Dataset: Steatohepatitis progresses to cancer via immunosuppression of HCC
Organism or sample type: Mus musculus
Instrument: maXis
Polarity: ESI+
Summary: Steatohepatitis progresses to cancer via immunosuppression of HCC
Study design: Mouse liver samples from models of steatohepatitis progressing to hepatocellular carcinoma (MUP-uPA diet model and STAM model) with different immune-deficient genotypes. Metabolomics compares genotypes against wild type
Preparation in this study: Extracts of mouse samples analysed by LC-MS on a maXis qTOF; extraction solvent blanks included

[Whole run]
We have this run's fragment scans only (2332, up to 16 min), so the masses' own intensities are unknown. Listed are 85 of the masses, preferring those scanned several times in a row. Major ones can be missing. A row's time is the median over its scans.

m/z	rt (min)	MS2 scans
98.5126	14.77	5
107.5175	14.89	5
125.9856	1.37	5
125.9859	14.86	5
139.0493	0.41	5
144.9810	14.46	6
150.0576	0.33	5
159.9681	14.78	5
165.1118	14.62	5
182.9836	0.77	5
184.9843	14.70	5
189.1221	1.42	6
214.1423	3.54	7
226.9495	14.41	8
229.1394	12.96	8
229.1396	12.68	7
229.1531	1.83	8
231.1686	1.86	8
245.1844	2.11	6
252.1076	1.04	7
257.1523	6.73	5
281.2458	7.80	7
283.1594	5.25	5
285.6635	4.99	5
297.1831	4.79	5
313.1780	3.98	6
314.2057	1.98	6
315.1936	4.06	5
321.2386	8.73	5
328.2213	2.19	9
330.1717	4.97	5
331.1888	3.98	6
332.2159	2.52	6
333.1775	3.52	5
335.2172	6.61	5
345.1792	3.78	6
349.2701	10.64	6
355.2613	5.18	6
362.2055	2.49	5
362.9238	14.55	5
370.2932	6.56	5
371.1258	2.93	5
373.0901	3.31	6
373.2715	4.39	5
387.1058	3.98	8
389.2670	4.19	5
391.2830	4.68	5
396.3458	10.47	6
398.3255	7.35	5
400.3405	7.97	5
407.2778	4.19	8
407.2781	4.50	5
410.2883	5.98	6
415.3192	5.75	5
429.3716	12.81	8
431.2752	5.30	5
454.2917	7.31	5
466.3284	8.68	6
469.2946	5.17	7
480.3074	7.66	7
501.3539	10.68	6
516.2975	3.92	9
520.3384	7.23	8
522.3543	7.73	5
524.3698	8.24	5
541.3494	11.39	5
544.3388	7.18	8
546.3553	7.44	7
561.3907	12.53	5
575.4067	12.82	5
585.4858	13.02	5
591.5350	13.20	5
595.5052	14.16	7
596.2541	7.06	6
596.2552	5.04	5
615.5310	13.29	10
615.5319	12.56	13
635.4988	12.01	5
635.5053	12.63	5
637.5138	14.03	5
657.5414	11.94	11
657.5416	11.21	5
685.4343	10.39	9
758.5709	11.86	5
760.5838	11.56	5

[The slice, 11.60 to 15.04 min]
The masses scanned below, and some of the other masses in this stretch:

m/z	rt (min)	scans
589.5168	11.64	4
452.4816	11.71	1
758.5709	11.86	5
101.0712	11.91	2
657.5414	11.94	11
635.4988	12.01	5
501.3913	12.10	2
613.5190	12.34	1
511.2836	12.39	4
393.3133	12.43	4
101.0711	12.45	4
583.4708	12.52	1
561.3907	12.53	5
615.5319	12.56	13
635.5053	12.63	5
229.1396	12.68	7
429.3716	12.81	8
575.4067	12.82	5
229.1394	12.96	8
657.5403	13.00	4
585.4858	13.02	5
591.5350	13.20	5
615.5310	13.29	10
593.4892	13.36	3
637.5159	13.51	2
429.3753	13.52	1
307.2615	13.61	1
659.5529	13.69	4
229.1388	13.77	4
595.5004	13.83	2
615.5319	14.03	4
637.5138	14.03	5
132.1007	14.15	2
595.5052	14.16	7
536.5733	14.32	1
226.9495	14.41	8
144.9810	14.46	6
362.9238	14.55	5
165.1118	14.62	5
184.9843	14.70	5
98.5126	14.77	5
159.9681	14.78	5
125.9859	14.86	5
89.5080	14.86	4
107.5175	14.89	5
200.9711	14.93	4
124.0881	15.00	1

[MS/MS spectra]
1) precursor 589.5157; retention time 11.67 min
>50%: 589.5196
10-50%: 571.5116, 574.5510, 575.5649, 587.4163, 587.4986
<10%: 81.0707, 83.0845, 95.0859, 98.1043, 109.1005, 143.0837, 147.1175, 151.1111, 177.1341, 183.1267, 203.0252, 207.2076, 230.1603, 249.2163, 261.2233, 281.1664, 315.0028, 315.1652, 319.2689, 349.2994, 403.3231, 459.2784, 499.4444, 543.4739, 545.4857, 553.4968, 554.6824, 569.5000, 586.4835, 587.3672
Ion formula probably C38H69O4+. A better scan would help confirm this.

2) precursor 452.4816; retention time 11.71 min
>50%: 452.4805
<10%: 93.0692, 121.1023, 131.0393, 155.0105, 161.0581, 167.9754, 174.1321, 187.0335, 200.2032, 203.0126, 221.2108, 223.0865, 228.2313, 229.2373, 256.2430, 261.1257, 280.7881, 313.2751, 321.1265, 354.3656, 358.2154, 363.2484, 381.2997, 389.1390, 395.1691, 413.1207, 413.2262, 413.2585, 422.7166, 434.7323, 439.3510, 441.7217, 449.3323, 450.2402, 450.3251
Ion formula probably C30H62NO+.

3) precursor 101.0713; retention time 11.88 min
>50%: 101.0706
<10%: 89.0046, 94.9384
Ion formula probably C4H9N2O+. A better scan would help confirm this.

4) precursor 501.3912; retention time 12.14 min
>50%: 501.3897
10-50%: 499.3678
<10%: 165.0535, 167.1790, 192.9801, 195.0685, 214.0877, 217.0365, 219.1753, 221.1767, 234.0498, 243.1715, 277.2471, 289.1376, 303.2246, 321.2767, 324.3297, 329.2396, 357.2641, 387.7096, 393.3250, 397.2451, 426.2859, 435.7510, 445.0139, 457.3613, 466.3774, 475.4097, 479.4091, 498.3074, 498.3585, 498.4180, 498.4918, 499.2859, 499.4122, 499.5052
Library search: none. No formula scored well. Low-mass fragments fit 167.1790 C12H23+.

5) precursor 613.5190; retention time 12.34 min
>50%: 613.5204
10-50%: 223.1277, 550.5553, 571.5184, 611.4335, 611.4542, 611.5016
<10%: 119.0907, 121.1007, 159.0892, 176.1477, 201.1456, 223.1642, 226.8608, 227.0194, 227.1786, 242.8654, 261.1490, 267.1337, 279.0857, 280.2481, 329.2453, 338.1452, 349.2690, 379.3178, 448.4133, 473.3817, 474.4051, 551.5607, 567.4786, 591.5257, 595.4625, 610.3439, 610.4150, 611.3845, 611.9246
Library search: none. No formula scored well. Losses from the precursor: C2H6O to 567.4786. Low-mass fragments fit 121.1007 C9H13+.

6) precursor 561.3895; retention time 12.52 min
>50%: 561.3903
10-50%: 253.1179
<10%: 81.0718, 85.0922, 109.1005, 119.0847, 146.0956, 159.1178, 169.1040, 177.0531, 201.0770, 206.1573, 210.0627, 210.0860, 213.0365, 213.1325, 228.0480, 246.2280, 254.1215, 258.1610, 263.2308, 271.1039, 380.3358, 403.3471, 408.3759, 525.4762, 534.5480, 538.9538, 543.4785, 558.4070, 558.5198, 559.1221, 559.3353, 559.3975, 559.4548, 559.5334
Ion formula probably C30H58O7P+.
Peak assignments: m/z 109.1005 C8H13+ | m/z 119.0847 C9H11+ | m/z 177.0531 C10H9O3+ | m/z 253.1179 C10H22O5P+ | m/z 561.3903 C30H58O7P+ precursor

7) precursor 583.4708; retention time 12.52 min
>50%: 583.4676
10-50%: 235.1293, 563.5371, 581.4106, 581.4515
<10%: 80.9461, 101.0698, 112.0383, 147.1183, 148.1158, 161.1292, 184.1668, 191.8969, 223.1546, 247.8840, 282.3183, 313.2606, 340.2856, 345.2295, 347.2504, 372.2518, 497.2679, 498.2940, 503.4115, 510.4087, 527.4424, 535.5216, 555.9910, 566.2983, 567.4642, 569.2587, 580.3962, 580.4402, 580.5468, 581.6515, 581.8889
Ion formula probably C36H64NaO4+. This ion alone may not settle the call.

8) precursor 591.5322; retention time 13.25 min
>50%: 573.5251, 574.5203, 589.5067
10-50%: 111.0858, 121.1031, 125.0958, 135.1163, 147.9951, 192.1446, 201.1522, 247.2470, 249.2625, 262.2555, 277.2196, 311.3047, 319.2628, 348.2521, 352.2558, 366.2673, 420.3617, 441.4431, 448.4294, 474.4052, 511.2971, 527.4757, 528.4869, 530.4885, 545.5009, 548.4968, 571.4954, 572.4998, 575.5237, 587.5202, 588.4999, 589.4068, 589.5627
The ion is C38H71O4+. Much of the strong signal is not assigned to this ion.

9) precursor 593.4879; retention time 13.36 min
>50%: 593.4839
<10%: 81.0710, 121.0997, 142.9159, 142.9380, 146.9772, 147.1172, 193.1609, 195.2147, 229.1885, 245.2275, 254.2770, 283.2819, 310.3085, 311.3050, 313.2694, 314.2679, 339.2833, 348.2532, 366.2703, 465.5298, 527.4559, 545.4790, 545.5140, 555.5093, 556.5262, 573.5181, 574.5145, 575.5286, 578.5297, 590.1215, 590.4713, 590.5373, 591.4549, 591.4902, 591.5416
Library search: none. No formula scored well. Low-mass fragments fit 147.1172 C11H15+.

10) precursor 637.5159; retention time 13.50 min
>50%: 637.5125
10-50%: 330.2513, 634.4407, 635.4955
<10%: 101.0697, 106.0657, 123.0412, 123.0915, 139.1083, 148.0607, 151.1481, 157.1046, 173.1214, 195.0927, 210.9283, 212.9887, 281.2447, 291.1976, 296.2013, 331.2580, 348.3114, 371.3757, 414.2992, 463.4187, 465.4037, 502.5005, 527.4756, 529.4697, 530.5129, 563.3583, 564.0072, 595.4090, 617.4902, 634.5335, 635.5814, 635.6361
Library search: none. No formula scored well. Low-mass fragments fit 151.1481 C11H19+, 123.0915 C7H11N2+, 106.0657 C7H8N+, 101.0697 C4H9N2O+.

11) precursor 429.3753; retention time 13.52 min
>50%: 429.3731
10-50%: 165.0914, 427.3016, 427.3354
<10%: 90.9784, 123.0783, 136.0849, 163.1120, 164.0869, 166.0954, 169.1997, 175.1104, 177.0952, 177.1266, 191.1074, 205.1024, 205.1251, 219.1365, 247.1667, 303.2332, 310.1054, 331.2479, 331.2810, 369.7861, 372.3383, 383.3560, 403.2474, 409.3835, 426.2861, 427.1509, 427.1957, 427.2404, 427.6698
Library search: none. No formula scored well. Low-mass fragments fit 165.0914 C10H13O2+, 163.1120 C11H15O+.

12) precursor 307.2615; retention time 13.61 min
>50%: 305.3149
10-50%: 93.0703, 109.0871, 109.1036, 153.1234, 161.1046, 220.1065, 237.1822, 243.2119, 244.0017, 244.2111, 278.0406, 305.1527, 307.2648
Ion formula probably C20H35O2+. A better scan would help confirm this. Much of the strong signal is not assigned to this ion.

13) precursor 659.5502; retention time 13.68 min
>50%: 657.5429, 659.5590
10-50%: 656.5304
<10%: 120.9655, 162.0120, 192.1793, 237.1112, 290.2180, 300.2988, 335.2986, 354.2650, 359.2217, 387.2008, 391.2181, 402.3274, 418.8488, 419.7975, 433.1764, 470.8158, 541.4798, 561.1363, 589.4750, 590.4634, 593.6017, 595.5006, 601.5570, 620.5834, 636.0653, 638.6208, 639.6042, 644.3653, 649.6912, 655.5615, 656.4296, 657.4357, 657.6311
Likely inorganic or metal-containing ion. A better scan would help confirm this.

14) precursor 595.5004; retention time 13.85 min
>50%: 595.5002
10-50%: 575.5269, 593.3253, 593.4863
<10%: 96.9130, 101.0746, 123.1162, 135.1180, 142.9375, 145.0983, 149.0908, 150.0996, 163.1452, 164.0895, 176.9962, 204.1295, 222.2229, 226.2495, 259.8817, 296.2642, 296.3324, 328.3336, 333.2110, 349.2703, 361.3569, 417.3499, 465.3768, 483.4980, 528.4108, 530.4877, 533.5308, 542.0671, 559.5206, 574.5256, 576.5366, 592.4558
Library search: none. No formula scored well. Losses from the precursor: HCl to 559.5206. Low-mass fragments fit 149.0908 C5H13N2O3+, 123.1162 C9H15+.

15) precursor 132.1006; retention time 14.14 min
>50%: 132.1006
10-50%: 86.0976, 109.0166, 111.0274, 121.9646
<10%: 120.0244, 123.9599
The ion is C6H14NO2+. A better scan would help confirm this.

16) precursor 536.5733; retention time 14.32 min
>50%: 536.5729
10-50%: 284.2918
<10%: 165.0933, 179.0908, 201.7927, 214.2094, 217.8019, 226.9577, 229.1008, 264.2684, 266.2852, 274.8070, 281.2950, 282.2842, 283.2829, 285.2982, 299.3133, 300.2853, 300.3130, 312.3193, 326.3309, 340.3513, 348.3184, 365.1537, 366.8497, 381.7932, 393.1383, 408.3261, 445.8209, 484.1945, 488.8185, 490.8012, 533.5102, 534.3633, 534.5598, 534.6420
Ion formula probably C36H74NO+.

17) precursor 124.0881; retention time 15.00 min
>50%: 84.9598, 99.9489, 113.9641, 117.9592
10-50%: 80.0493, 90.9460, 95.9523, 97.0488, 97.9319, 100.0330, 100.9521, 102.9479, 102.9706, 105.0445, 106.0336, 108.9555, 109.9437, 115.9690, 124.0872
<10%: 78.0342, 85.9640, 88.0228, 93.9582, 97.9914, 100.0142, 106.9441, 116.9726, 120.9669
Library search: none. No formula scored well. Low-mass fragments fit 80.0493 C5H6N+, 78.0342 C5H4N+.

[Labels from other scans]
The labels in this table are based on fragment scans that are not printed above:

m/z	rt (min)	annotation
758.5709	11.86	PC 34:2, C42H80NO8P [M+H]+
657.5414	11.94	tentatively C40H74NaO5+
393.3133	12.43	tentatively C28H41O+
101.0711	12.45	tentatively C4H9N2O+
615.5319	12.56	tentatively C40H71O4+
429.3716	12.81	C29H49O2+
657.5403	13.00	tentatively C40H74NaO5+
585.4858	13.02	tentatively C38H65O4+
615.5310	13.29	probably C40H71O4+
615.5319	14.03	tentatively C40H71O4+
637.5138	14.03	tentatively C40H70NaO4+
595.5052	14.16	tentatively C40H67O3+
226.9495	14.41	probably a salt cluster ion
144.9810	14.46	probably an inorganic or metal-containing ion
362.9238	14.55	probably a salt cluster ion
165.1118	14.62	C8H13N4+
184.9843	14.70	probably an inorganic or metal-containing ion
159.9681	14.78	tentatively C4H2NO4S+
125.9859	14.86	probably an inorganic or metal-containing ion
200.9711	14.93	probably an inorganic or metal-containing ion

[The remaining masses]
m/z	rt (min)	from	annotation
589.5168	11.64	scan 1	tentatively C38H69O4+
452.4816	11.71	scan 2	tentatively C30H62NO+
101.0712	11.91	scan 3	tentatively C4H9N2O+
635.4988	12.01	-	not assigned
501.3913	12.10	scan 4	not assigned
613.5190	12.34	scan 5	not assigned
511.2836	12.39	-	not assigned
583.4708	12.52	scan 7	tentatively C36H64NaO4+
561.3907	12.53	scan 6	tentatively C30H58O7P+
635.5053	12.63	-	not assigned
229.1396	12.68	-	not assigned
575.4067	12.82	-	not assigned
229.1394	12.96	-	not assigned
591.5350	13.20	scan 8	probably C38H71O4+ (the spectrum may be mixed)
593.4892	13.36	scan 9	not assigned
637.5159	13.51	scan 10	not assigned
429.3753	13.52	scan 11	not assigned
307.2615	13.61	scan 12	tentatively C20H35O2+ (the spectrum may be mixed)
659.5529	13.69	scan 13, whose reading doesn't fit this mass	not assigned
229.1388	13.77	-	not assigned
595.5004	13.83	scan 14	not assigned
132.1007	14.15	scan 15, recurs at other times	probably C6H14NO2+ (perhaps background, or a peak's tail)
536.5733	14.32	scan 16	tentatively C36H74NO+
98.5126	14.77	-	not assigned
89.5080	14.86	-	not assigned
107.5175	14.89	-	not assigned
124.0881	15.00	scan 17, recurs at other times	not assigned (perhaps background, or a peak's tail)